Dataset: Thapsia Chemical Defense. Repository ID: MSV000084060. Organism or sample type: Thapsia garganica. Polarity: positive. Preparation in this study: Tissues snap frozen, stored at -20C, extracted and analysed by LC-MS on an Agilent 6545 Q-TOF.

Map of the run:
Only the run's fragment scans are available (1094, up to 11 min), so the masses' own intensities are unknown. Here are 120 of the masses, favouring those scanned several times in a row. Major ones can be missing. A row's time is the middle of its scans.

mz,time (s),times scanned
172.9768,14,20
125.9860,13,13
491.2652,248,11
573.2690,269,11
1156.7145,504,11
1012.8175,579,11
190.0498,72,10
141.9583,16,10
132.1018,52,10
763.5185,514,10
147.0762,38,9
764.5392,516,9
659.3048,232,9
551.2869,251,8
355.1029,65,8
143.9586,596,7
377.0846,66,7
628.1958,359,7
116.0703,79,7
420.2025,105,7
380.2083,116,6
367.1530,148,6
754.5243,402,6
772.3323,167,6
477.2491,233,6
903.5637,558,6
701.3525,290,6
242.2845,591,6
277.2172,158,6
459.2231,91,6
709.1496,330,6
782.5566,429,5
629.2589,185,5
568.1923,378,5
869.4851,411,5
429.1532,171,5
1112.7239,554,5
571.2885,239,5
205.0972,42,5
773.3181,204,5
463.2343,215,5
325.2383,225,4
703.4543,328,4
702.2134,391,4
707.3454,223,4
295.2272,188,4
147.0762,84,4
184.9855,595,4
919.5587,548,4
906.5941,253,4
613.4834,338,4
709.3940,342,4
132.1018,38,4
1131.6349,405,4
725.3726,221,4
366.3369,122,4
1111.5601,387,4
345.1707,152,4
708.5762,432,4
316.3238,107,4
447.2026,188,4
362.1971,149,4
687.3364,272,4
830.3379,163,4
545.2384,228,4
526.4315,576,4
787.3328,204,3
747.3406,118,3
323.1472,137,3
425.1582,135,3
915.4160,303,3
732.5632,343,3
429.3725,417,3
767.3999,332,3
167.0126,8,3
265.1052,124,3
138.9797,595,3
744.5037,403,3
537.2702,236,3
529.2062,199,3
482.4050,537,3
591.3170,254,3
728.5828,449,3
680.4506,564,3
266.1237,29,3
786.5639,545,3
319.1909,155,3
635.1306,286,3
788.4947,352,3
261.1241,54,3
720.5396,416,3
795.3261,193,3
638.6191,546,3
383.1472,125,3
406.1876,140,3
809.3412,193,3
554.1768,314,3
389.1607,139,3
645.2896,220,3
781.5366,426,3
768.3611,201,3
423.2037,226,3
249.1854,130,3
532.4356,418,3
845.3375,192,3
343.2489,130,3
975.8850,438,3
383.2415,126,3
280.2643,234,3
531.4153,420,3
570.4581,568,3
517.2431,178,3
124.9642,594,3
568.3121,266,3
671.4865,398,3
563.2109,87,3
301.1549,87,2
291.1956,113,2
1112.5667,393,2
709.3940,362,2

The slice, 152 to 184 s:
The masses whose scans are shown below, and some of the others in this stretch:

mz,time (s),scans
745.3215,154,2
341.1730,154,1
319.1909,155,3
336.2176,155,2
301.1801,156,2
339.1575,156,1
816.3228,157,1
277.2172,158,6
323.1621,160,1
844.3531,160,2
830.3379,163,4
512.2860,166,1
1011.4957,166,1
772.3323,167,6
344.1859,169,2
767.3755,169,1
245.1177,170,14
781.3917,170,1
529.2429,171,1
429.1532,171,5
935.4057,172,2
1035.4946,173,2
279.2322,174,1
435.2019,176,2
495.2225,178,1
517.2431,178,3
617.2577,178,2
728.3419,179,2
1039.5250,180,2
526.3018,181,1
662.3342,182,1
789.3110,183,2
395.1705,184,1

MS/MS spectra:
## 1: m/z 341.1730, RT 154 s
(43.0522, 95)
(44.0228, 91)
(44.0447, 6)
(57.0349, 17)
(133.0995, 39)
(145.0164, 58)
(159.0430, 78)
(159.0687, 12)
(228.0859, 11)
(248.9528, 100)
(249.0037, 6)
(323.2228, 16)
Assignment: The ion is C19H26NaO4+. This ion alone may not settle the call. Much of the strong signal is not assigned to this ion.

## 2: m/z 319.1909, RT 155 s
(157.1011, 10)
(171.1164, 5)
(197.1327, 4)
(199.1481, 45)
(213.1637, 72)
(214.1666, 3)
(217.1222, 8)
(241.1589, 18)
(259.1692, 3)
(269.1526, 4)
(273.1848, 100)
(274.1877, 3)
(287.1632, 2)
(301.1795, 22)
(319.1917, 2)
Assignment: Ion C19H27O4+, likely [M+H]+ of C19H26O4; structure open.
Peak formulas, by exact mass:
- 319.1917 precursor
- 301.1795 C19H25O3+ (H2O lost)
- 273.1848 C18H25O2+ (CH2O2 lost)
- 241.1589 C17H21O+ (C2H6O3 lost)
- 217.1222 C14H17O2+ (C5H10O2 lost)
- 213.1637 C16H21+ (C3H6O4 lost)
- 199.1481 C15H19+ (C4H8O4 lost)
- 171.1164 C13H15+ (C6H12O4 lost)
- 157.1011 C12H13+ (C7H14O4 lost)

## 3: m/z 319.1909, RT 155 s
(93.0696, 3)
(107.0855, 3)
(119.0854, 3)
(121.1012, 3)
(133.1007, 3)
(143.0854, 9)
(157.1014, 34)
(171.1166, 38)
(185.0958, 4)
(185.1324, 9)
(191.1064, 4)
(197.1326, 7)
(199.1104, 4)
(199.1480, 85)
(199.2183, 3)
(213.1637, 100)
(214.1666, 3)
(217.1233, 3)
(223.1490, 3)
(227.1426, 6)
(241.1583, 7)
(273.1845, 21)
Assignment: The ion is C19H27O4+.
Peak formulas, by exact mass:
- 273.1845 C18H25O2+ (CH2O2 lost)
- 241.1583 C17H21O+ (C2H6O3 lost)
- 227.1426 C16H19O+ (C3H8O3 lost)
- 213.1637 C16H21+ (C3H6O4 lost)
- 199.1480 C15H19+ (C4H8O4 lost)
- 197.1326 C15H17+ (C4H10O4 lost)
- 191.1064 C12H15O2+ (C7H12O2 lost)
- 185.1324 C14H17+ (C5H10O4 lost)
- 171.1166 C13H15+ (C6H12O4 lost)
- 157.1014 C12H13+ (C7H14O4 lost)
- 143.0854 C11H11+ (C8H16O4 lost)

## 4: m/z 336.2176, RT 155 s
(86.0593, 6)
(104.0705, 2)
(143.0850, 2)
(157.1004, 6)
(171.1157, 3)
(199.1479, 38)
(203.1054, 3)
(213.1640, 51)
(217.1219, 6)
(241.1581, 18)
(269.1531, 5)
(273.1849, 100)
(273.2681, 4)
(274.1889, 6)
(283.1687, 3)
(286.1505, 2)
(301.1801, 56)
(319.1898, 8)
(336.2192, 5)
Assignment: Appears at about the same time as scan 2, and the two masses fit one molecule, C19H26O4, as [M+H]+ there and [M+NH4]+ here. So this ion is probably C19H30NO4+.
Peak formulas, by exact mass:
- 336.2192 precursor
- 319.1898 C19H27O4+ (NH3 lost)
- 301.1801 C19H25O3+ (H2O + NH3 lost)
- 273.1849 C18H25O2+ (CH5NO2 lost)
- 269.1531 C18H21O2+
- 241.1581 C17H21O+
- 217.1219 C14H17O2+ (C5H13NO2 lost)
- 213.1640 C16H21+ (C3H9NO4 lost)
- 199.1479 C15H19+ (C4H11NO4 lost)
- 157.1004 C12H13+ (C7H17NO4 lost)

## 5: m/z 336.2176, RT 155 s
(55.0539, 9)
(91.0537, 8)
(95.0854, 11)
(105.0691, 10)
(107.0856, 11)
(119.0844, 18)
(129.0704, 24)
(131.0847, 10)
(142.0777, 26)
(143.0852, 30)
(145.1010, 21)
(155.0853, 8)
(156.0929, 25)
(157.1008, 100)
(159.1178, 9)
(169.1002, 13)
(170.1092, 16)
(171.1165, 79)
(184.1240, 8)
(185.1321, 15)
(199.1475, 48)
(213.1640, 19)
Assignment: Appears at about the same time as scan 2, and the two masses fit one molecule, C19H26O4, as [M+H]+ there and [M+NH4]+ here. So this ion is probably C19H30NO4+.
Peak formulas, by exact mass:
- 213.1640 C16H21+ (C3H9NO4 lost)
- 199.1475 C15H19+ (C4H11NO4 lost)
- 185.1321 C14H17+ (C5H13NO4 lost)
- 171.1165 C13H15+ (C6H15NO4 lost)
- 170.1092 C13H14+•
- 169.1002 C13H13+
- 157.1008 C12H13+ (C7H17NO4 lost)
- 156.0929 C12H12+•
- 155.0853 C12H11+
- 145.1010 C11H13+ (C8H17NO4 lost)
- 143.0852 C11H11+ (C8H19NO4 lost)
- 142.0777 C11H10+•
- 131.0847 C10H11+
- 129.0704 C10H9+
- 119.0844 C9H11+
- 107.0856 C8H11+
- 105.0691 C8H9+
- 95.0854 C7H11+
- 91.0537 C7H7+
- 55.0539 C4H7+

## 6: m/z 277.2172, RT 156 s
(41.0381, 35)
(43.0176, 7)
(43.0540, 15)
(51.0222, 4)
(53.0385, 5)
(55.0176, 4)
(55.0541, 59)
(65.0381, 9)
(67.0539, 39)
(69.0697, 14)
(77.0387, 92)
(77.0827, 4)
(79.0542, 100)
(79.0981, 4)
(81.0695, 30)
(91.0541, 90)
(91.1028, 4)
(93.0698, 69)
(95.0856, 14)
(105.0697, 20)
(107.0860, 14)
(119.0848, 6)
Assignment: The ion is C18H29O2+.
Peak formulas, by exact mass:
- 119.0848 C9H11+ (C9H18O2 lost)
- 107.0860 C8H11+ (C10H18O2 lost)
- 105.0697 C8H9+ (C10H20O2 lost)
- 95.0856 C7H11+ (C11H18O2 lost)
- 93.0698 C7H9+ (C11H20O2 lost)
- 91.0541 C7H7+ (C11H22O2 lost)
- 81.0695 C6H9+ (C12H20O2 lost)
- 79.0542 C6H7+ (C12H22O2 lost)
- 77.0387 C6H5+
- 69.0697 C5H9+
- 67.0539 C5H7+
- 65.0381 C5H5+
- 55.0541 C4H7+
- 53.0385 C4H5+
- 51.0222 C4H3+
- 43.0540 C3H7+
- 43.0176 C2H3O+
- 41.0381 C3H5+

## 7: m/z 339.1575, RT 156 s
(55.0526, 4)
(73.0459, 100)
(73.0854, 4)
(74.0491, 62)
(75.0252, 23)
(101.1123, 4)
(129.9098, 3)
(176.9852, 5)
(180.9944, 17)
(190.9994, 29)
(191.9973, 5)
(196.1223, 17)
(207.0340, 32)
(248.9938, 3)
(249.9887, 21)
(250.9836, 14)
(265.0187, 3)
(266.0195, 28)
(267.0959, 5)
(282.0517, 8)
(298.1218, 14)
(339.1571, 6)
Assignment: Ion formula probably C19H24NaO4+. This ion alone may not settle the call. Much of the strong signal is not assigned to this ion.

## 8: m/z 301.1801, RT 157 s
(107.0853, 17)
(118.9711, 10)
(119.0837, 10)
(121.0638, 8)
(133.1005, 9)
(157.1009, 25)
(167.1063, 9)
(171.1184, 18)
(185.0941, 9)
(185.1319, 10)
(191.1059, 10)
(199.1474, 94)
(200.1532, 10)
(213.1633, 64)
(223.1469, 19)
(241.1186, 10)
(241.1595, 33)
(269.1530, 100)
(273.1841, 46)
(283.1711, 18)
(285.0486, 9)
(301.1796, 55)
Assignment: The ion is C19H25O3+.
Peak formulas, by exact mass:
- 301.1796 precursor
- 273.1841 C18H25O2+ (CO lost)
- 269.1530 C18H21O2+ (CH4O lost)
- 223.1469 C17H19+ (C2H6O3 lost)
- 213.1633 C16H21+ (C3H4O3 lost)
- 199.1474 C15H19+ (C4H6O3 lost)
- 191.1059 C12H15O2+ (C7H10O lost)
- 185.1319 C14H17+ (C5H8O3 lost)
- 167.1063 C10H15O2+ (C9H10O lost)
- 157.1009 C12H13+ (C7H12O3 lost)
- 133.1005 C10H13+ (C9H12O3 lost)
- 121.0638 C8H9O+ (C11H16O2 lost)
- 107.0853 C8H11+ (C11H14O3 lost)

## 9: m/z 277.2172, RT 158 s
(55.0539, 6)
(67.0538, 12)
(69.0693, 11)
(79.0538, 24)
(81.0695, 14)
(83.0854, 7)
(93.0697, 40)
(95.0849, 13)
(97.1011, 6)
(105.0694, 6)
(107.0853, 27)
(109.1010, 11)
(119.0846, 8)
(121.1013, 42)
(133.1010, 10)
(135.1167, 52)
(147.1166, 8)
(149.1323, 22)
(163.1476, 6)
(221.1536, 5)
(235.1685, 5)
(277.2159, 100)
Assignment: The ion is C18H29O2+.
Peak formulas, by exact mass:
- 277.2159 precursor
- 235.1685 C15H23O2+ (C3H6 lost)
- 221.1536 C14H21O2+ (C4H8 lost)
- 163.1476 C12H19+ (C6H10O2 lost)
- 149.1323 C11H17+ (C7H12O2 lost)
- 147.1166 C11H15+ (C7H14O2 lost)
- 135.1167 C10H15+ (C8H14O2 lost)
- 133.1010 C10H13+ (C8H16O2 lost)
- 121.1013 C9H13+ (C9H16O2 lost)
- 119.0846 C9H11+ (C9H18O2 lost)
- 109.1010 C8H13+ (C10H16O2 lost)
- 107.0853 C8H11+ (C10H18O2 lost)
- 105.0694 C8H9+ (C10H20O2 lost)
- 97.1011 C7H13+ (C11H16O2 lost)
- 95.0849 C7H11+ (C11H18O2 lost)
- 93.0697 C7H9+ (C11H20O2 lost)
- 83.0854 C6H11+ (C12H18O2 lost)
- 81.0695 C6H9+ (C12H20O2 lost)
- 79.0538 C6H7+ (C12H22O2 lost)
- 69.0693 C5H9+
- 67.0538 C5H7+
- 55.0539 C4H7+

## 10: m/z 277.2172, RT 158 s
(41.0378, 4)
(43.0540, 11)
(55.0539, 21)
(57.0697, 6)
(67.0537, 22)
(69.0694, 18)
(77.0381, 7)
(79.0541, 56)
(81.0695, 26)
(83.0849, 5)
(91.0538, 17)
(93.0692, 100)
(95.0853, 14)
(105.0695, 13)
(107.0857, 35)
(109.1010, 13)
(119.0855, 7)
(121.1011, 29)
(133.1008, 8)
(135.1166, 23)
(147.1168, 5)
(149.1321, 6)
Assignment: Lipid FA 18:3;O (C18H30O3, [M+H-H2O]+), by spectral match.
Peak formulas, by exact mass:
- 149.1321 C11H17+ (C7H12O2 lost)
- 147.1168 C11H15+ (C7H14O2 lost)
- 135.1166 C10H15+ (C8H14O2 lost)
- 133.1008 C10H13+ (C8H16O2 lost)
- 121.1011 C9H13+ (C9H16O2 lost)
- 119.0855 C9H11+ (C9H18O2 lost)
- 109.1010 C8H13+ (C10H16O2 lost)
- 107.0857 C8H11+ (C10H18O2 lost)
- 105.0695 C8H9+ (C10H20O2 lost)
- 95.0853 C7H11+ (C11H18O2 lost)
- 93.0692 C7H9+ (C11H20O2 lost)
- 91.0538 C7H7+ (C11H22O2 lost)
- 83.0849 C6H11+ (C12H18O2 lost)
- 81.0695 C6H9+ (C12H20O2 lost)
- 79.0541 C6H7+ (C12H22O2 lost)
- 69.0694 C5H9+
- 67.0537 C5H7+
- 57.0697 C4H9+
- 55.0539 C4H7+

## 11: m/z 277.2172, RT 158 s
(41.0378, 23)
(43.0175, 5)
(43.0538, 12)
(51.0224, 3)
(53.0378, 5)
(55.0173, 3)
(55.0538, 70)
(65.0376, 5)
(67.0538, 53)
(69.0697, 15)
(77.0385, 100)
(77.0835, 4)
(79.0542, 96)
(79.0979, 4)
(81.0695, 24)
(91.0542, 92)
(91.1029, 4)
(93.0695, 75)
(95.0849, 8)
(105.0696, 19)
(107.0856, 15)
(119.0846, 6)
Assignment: The ion is C18H29O2+.
Peak formulas, by exact mass:
- 119.0846 C9H11+ (C9H18O2 lost)
- 107.0856 C8H11+ (C10H18O2 lost)
- 105.0696 C8H9+ (C10H20O2 lost)
- 95.0849 C7H11+ (C11H18O2 lost)
- 93.0695 C7H9+ (C11H20O2 lost)
- 91.0542 C7H7+ (C11H22O2 lost)
- 81.0695 C6H9+ (C12H20O2 lost)
- 79.0542 C6H7+ (C12H22O2 lost)
- 77.0385 C6H5+
- 69.0697 C5H9+
- 67.0538 C5H7+
- 65.0376 C5H5+
- 55.0538 C4H7+
- 53.0378 C4H5+
- 43.0538 C3H7+
- 43.0175 C2H3O+
- 41.0378 C3H5+

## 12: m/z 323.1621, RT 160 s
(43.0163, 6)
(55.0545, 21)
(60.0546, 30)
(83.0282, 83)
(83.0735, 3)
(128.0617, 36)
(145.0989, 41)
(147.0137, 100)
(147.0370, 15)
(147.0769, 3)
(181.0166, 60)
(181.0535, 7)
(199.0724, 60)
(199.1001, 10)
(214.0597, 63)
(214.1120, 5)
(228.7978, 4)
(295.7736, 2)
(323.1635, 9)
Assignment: Ion formula probably C19H24NaO3+. A better scan would help confirm this. Much of the strong signal is not assigned to this ion.

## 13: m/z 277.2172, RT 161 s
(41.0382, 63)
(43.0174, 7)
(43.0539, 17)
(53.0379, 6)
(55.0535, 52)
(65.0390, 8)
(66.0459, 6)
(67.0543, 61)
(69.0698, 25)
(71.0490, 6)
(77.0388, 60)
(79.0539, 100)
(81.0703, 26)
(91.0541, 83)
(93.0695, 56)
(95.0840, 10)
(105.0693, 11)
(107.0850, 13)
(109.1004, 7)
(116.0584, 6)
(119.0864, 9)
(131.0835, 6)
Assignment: The ion is C18H29O2+.
Peak formulas, by exact mass:
- 109.1004 C8H13+ (C10H16O2 lost)
- 107.0850 C8H11+ (C10H18O2 lost)
- 105.0693 C8H9+ (C10H20O2 lost)
- 93.0695 C7H9+ (C11H20O2 lost)
- 91.0541 C7H7+ (C11H22O2 lost)
- 81.0703 C6H9+ (C12H20O2 lost)
- 79.0539 C6H7+ (C12H22O2 lost)
- 77.0388 C6H5+
- 71.0490 C4H7O+
- 69.0698 C5H9+
- 67.0543 C5H7+
- 65.0390 C5H5+
- 55.0535 C4H7+
- 53.0379 C4H5+
- 43.0539 C3H7+
- 43.0174 C2H3O+
- 41.0382 C3H5+

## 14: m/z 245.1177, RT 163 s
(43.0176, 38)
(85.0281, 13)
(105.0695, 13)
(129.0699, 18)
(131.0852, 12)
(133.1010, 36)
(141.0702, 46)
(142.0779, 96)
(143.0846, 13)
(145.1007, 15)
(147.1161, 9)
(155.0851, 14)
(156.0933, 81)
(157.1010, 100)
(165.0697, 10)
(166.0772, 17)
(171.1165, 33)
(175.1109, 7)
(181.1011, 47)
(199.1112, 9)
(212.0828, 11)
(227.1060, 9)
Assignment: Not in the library, but it fragments like Pterosin A (Cc1cc2c(c(C)c1CCO)C(=O)C(C)(CO)C2) offset by -4.0313 = -H4. 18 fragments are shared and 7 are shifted. Formula C15H16O3, [M+H]+. The formula is firmer than the structure.
Peak formulas, by exact mass:
- 199.1112 C14H15O+ (CH2O2 lost)
- 181.1011 C14H13+ (CH2O2 + H2O lost)
- 171.1165 C13H15+ (C2H2O3 lost)
- 166.0772 C13H10+•
- 165.0697 C13H9+
- 157.1010 C12H13+ (C3H4O3 lost)
- 156.0933 C12H12+•
- 155.0851 C12H11+ (C3H6O3 lost)
- 145.1007 C11H13+ (C4H4O3 lost)
- 143.0846 C11H11+ (C4H6O3 lost)
- 142.0779 C11H10+•
- 141.0702 C11H9+ (C4H8O3 lost)
- 133.1010 C10H13+ (C5H4O3 lost)
- 131.0852 C10H11+ (C5H6O3 lost)
- 129.0699 C10H9+ (C5H8O3 lost)
- 105.0695 C8H9+ (C7H8O3 lost)

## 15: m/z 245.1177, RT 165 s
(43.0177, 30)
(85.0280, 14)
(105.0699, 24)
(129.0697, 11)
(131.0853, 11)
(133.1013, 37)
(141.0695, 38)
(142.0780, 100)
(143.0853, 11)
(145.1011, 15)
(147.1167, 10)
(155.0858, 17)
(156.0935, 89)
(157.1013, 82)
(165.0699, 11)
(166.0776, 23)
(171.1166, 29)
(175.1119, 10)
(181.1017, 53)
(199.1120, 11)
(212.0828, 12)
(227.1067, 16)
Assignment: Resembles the [M+H-H2O]+ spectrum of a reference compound (CC1=C2CC3OC3(C)CCC3OC3(C)CC2(O)OC1=O, m/z 263.1278); the precursor differs by -H2O. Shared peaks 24, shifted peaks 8. Ion formula C15H17O3+. The link is tentative.
Peak formulas, by exact mass:
- 227.1067 C15H15O2+ (H2O lost)
- 199.1120 C14H15O+ (CH2O2 lost)
- 181.1017 C14H13+ (CH2O2 + H2O lost)
- 175.1119 C12H15O+ (C3H2O2 lost)
- 171.1166 C13H15+ (C2H2O3 lost)
- 166.0776 C13H10+•
- 165.0699 C13H9+
- 157.1013 C12H13+ (C3H4O3 lost)
- 156.0935 C12H12+•
- 155.0858 C12H11+ (C3H6O3 lost)
- 147.1167 C11H15+ (C4H2O3 lost)
- 145.1011 C11H13+ (C4H4O3 lost)
- 143.0853 C11H11+ (C4H6O3 lost)
- 142.0780 C11H10+•
- 141.0695 C11H9+ (C4H8O3 lost)
- 133.1013 C10H13+ (C5H4O3 lost)
- 131.0853 C10H11+ (C5H6O3 lost)
- 129.0697 C10H9+ (C5H8O3 lost)
- 105.0699 C8H9+ (C7H8O3 lost)

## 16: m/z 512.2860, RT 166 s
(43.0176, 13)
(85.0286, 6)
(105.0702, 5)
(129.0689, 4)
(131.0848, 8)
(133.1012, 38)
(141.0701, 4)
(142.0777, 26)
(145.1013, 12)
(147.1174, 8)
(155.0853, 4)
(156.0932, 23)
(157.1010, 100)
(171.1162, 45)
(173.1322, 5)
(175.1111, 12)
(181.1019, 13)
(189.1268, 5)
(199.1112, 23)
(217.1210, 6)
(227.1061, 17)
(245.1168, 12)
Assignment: Ion C26H42NO9+, likely [M+NH4]+ of C26H38O9; structure open.
Peak formulas, by exact mass:
- 245.1168 C15H17O3+
- 227.1061 C15H15O2+
- 217.1210 C14H17O2+
- 199.1112 C14H15O+
- 189.1268 C13H17O+
- 175.1111 C12H15O+
- 173.1322 C13H17+
- 171.1162 C13H15+
- 157.1010 C12H13+
- 156.0932 C12H12+•
- 155.0853 C12H11+
- 147.1174 C11H15+
- 145.1013 C11H13+
- 142.0777 C11H10+•
- 141.0701 C11H9+
- 133.1012 C10H13+
- 131.0848 C10H11+
- 129.0689 C10H9+
- 105.0702 C8H9+
- 85.0286 C4H5O2+
- 43.0176 C2H3O+

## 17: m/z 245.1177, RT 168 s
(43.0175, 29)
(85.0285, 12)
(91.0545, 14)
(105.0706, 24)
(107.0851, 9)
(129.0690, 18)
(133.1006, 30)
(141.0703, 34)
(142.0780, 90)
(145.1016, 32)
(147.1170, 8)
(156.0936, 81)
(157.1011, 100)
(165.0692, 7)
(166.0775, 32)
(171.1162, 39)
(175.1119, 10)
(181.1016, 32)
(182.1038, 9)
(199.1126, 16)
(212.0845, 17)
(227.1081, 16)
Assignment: The ion is C15H17O3+.
Peak formulas, by exact mass:
- 181.1016 C14H13+ (CH2O2 + H2O lost)
- 175.1119 C12H15O+ (C3H2O2 lost)
- 171.1162 C13H15+ (C2H2O3 lost)
- 166.0775 C13H10+•
- 165.0692 C13H9+
- 157.1011 C12H13+ (C3H4O3 lost)
- 156.0936 C12H12+•
- 147.1170 C11H15+ (C4H2O3 lost)
- 145.1016 C11H13+ (C4H4O3 lost)
- 142.0780 C11H10+•
- 141.0703 C11H9+ (C4H8O3 lost)
- 133.1006 C10H13+ (C5H4O3 lost)
- 129.0690 C10H9+ (C5H8O3 lost)
- 107.0851 C8H11+ (C7H6O3 lost)
- 91.0545 C7H7+ (C8H10O3 lost)
- 85.0285 C4H5O2+ (C11H12O lost)
- 43.0175 C2H3O+

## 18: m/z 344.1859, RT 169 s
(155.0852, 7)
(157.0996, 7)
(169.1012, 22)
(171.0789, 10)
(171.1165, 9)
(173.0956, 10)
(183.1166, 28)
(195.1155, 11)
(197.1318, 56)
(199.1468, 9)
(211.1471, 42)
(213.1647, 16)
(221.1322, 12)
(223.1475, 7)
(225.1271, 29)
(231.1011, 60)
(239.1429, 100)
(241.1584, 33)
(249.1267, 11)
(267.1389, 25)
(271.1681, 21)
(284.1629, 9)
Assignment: The ion is C20H26NO4+.
Peak formulas, by exact mass:
- 284.1629 C18H22NO2+ (C2H4O2 lost)
- 271.1681 C18H23O2+ (C2H3NO2 lost)
- 249.1267 C18H17O+
- 241.1584 C17H21O+ (C3H5NO3 lost)
- 239.1429 C17H19O+ (C3H7NO3 lost)
- 231.1011 C14H15O3+ (C6H11NO lost)
- 225.1271 C16H17O+ (C4H9NO3 lost)
- 223.1475 C17H19+ (C3H7NO4 lost)
- 221.1322 C17H17+ (C3H9NO4 lost)
- 211.1471 C16H19+ (C4H7NO4 lost)
- 199.1468 C15H19+ (C5H7NO4 lost)
- 197.1318 C15H17+ (C5H9NO4 lost)
- 195.1155 C15H15+ (C5H11NO4 lost)
- 183.1166 C14H15+ (C6H11NO4 lost)
- 173.0956 C12H13O+ (C8H13NO3 lost)
- 171.1165 C13H15+ (C7H11NO4 lost)
- 169.1012 C13H13+ (C7H13NO4 lost)
- 155.0852 C12H11+ (C8H15NO4 lost)

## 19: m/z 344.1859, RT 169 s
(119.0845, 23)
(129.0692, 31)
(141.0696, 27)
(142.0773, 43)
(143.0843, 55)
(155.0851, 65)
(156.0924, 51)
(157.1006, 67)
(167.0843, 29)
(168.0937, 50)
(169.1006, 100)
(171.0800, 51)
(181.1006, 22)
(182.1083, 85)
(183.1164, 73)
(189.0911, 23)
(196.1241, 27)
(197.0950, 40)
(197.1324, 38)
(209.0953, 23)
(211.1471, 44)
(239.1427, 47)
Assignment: The ion is C20H26NO4+.
Peak formulas, by exact mass:
- 239.1427 C17H19O+ (C3H7NO3 lost)
- 211.1471 C16H19+ (C4H7NO4 lost)
- 209.0953 C15H13O+ (C5H13NO3 lost)
- 197.1324 C15H17+ (C5H9NO4 lost)
- 197.0950 C14H13O+ (C6H13NO3 lost)
- 196.1241 C15H16+•
- 189.0911 C12H13O2+ (C8H13NO2 lost)
- 183.1164 C14H15+ (C6H11NO4 lost)
- 182.1083 C14H14+•
- 181.1006 C14H13+ (C6H13NO4 lost)
- 171.0800 C12H11O+ (C8H15NO3 lost)
- 169.1006 C13H13+ (C7H13NO4 lost)
- 168.0937 C13H12+•
- 167.0843 C13H11+ (C7H15NO4 lost)
- 157.1006 C12H13+ (C8H13NO4 lost)
- 156.0924 C12H12+•
- 155.0851 C12H11+ (C8H15NO4 lost)
- 143.0843 C11H11+
- 142.0773 C11H10+•
- 141.0696 C11H9+
- 129.0692 C10H9+
- 119.0845 C9H11+

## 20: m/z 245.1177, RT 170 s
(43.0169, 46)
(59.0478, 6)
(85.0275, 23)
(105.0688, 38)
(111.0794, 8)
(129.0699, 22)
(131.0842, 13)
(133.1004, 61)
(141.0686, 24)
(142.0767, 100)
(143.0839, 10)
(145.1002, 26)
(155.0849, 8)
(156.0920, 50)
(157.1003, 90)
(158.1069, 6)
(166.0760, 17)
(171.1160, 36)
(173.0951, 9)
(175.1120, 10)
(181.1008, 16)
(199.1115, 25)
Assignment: The ion is C15H17O3+.
Peak formulas, by exact mass:
- 199.1115 C14H15O+ (CH2O2 lost)
- 181.1008 C14H13+ (CH2O2 + H2O lost)
- 175.1120 C12H15O+ (C3H2O2 lost)
- 173.0951 C12H13O+ (C3H4O2 lost)
- 171.1160 C13H15+ (C2H2O3 lost)
- 157.1003 C12H13+ (C3H4O3 lost)
- 156.0920 C12H12+•
- 155.0849 C12H11+ (C3H6O3 lost)
- 145.1002 C11H13+ (C4H4O3 lost)
- 142.0767 C11H10+•
- 141.0686 C11H9+ (C4H8O3 lost)
- 133.1004 C10H13+ (C5H4O3 lost)
- 129.0699 C10H9+ (C5H8O3 lost)
- 111.0794 C7H11O+ (C8H6O2 lost)
- 105.0688 C8H9+ (C7H8O3 lost)
- 85.0275 C4H5O2+ (C11H12O lost)
- 43.0169 C2H3O+

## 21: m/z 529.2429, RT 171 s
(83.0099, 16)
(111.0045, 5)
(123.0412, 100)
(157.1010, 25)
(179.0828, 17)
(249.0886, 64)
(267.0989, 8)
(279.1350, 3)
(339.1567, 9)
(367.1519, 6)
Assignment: Ion formula probably C27H38NaO9+.
Structure candidates for C27H38O9 [M+Na]+, most likely first:
- CC=C(C)C(=O)OC1C=C(C)C2C3OC(=O)C(C)(O)C3C(OC(=O)C(C)CC)CC(C)(OC(C)=O)C12 (21%)
- not listed (79%)
Peak formulas, by exact mass:
- 367.1519 C20H24NaO5+ (C7H14O4 lost)
- 267.0989 C15H16NaO3+
- 249.0886 C15H14NaO2+
- 157.1010 C12H13+
- 123.0412 C5H8NaO2+
- 111.0045 C3H4NaO3+
- 83.0099 C2H4NaO2+

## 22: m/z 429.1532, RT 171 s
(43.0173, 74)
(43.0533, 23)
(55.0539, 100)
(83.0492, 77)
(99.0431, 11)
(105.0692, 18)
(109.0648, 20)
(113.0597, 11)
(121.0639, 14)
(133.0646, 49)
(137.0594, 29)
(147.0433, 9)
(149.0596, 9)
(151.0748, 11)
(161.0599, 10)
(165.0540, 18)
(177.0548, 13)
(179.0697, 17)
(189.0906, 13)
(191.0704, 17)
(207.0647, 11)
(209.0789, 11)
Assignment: Ion C21H26NaO8+, likely [M+Na]+ of C21H26O8; structure open. A better scan would help confirm this.
Peak formulas, by exact mass:
- 209.0789 C9H14NaO4+
- 207.0647 C11H11O4+
- 191.0704 C11H11O3+
- 189.0906 C12H13O2+
- 179.0697 C10H11O3+
- 177.0548 C10H9O3+
- 165.0540 C9H9O3+
- 161.0599 C10H9O2+
- 151.0748 C9H11O2+
- 149.0596 C9H9O2+
- 147.0433 C9H7O2+
- 137.0594 C8H9O2+
- 133.0646 C9H9O+
- 121.0639 C8H9O+
- 113.0597 C6H9O2+
- 109.0648 C7H9O+
- 105.0692 C8H9+
- 99.0431 C5H7O2+
- 83.0492 C5H7O+
- 55.0539 C4H7+
- 43.0533 C3H7+
- 43.0173 C2H3O+

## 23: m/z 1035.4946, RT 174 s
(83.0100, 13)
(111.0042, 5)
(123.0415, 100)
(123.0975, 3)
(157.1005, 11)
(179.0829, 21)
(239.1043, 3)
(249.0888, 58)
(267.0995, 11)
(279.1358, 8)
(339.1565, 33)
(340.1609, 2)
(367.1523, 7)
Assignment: Ion formula probably C54H76NaO18+.
Peak formulas, by exact mass:
- 267.0995 C15H16NaO3+
- 249.0888 C15H14NaO2+
- 157.1005 C12H13+
- 123.0415 C5H8NaO2+
- 111.0042 C3H4NaO3+
- 83.0100 C2H4NaO2+

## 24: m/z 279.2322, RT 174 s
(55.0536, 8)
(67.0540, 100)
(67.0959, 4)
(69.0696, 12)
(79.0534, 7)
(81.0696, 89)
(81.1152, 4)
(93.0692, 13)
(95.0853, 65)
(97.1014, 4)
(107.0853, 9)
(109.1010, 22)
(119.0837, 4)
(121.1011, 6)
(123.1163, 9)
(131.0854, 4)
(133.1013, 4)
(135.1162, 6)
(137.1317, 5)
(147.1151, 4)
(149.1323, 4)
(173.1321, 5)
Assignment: The ion is C18H31O2+.
Peak formulas, by exact mass:
- 137.1317 C10H17+ (C8H14O2 lost)
- 135.1162 C10H15+ (C8H16O2 lost)
- 131.0854 C10H11+
- 123.1163 C9H15+ (C9H16O2 lost)
- 121.1011 C9H13+ (C9H18O2 lost)
- 109.1010 C8H13+ (C10H18O2 lost)
- 107.0853 C8H11+ (C10H20O2 lost)
- 97.1014 C7H13+ (C11H18O2 lost)
- 95.0853 C7H11+ (C11H20O2 lost)
- 93.0692 C7H9+ (C11H22O2 lost)
- 81.0696 C6H9+ (C12H22O2 lost)
- 79.0534 C6H7+
- 69.0696 C5H9+
- 67.0540 C5H7+
- 55.0536 C4H7+

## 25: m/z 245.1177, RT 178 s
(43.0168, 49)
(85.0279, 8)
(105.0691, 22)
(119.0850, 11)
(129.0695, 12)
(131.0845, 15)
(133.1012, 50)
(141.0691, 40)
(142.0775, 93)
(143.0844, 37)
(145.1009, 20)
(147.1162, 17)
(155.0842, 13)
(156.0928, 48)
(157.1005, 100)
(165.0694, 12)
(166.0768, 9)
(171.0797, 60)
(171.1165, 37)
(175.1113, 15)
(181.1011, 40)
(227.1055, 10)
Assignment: The ion is C15H17O3+.
Peak formulas, by exact mass:
- 227.1055 C15H15O2+ (H2O lost)
- 181.1011 C14H13+ (CH2O2 + H2O lost)
- 175.1113 C12H15O+ (C3H2O2 lost)
- 171.1165 C13H15+ (C2H2O3 lost)
- 171.0797 C12H11O+ (C3H6O2 lost)
- 165.0694 C13H9+
- 157.1005 C12H13+ (C3H4O3 lost)
- 156.0928 C12H12+•
- 147.1162 C11H15+ (C4H2O3 lost)
- 145.1009 C11H13+ (C4H4O3 lost)
- 143.0844 C11H11+ (C4H6O3 lost)
- 142.0775 C11H10+•
- 141.0691 C11H9+ (C4H8O3 lost)
- 133.1012 C10H13+ (C5H4O3 lost)
- 131.0845 C10H11+ (C5H6O3 lost)
- 129.0695 C10H9+ (C5H8O3 lost)
- 119.0850 C9H11+ (C6H6O3 lost)
- 105.0691 C8H9+ (C7H8O3 lost)
- 85.0279 C4H5O2+ (C11H12O lost)
- 43.0168 C2H3O+

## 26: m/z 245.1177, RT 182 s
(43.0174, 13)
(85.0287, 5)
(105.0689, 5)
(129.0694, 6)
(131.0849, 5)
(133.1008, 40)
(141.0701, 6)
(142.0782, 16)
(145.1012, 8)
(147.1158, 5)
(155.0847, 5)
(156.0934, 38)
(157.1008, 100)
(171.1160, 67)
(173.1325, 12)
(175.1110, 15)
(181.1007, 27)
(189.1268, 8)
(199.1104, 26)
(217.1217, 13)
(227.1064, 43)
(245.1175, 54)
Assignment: The ion is C15H17O3+.
Peak formulas, by exact mass:
- 245.1175 precursor
- 227.1064 C15H15O2+ (H2O lost)
- 217.1217 C14H17O2+ (CO lost)
- 199.1104 C14H15O+ (CH2O2 lost)
- 189.1268 C13H17O+ (C2O2 lost)
- 181.1007 C14H13+ (CH2O2 + H2O lost)
- 175.1110 C12H15O+ (C3H2O2 lost)
- 173.1325 C13H17+ (C2O3 lost)
- 171.1160 C13H15+ (C2H2O3 lost)
- 157.1008 C12H13+ (C3H4O3 lost)
- 156.0934 C12H12+•
- 155.0847 C12H11+ (C3H6O3 lost)
- 147.1158 C11H15+ (C4H2O3 lost)
- 145.1012 C11H13+ (C4H4O3 lost)
- 142.0782 C11H10+•
- 141.0701 C11H9+ (C4H8O3 lost)
- 133.1008 C10H13+ (C5H4O3 lost)
- 131.0849 C10H11+ (C5H6O3 lost)
- 129.0694 C10H9+ (C5H8O3 lost)
- 105.0689 C8H9+ (C7H8O3 lost)
- 85.0287 C4H5O2+ (C11H12O lost)
- 43.0174 C2H3O+

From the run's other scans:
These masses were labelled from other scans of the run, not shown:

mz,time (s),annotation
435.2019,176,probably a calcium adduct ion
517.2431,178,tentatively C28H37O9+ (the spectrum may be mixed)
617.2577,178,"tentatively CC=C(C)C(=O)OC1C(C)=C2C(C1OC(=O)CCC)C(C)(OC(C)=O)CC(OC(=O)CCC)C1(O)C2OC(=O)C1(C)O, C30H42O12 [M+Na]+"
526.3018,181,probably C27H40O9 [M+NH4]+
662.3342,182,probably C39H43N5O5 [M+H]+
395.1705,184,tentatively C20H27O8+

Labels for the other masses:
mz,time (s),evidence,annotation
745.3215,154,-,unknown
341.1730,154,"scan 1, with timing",probably [M+Na]+ of the molecule that gives 319.1909 (C19H26O4)
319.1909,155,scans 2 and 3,probably C19H26O4 [M+H]+
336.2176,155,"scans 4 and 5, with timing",probably [M+NH4]+ of the molecule that gives 319.1909 (C19H26O4)
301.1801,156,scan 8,C19H25O3+
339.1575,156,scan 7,tentatively C19H24NaO4+ (the spectrum may be mixed)
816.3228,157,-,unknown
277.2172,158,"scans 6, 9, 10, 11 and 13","putatively FA 18:3;O, C18H30O3 [M+H-H2O]+"
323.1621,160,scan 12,tentatively C19H24NaO3+ (the spectrum may be mixed)
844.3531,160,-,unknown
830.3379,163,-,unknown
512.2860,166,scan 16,probably C26H38O9 [M+NH4]+
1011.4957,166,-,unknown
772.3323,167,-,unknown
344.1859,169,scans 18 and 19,C20H26NO4+
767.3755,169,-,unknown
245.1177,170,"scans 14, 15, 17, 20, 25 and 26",probably C15H16O3 [M+H]+
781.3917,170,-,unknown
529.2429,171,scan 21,tentatively C27H38NaO9+
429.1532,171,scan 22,probably C21H26O8 [M+Na]+
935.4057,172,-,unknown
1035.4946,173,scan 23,tentatively C54H76NaO18+
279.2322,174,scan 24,C18H31O2+
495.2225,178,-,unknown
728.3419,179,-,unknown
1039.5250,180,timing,probably [2M+Na]+ of the molecule that gives 526.3018 (C27H40O9)
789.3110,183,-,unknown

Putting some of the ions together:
- At 155 s, 3 masses probably come from one molecule, C19H26O4: 319.1909 [M+H]+, 341.1730 [M+Na]+ and 336.2176 [M+NH4]+.
- At 181 s, 2 masses probably come from one molecule, C27H40O9: 526.3018 [M+NH4]+ and 1039.5250 [2M+Na]+.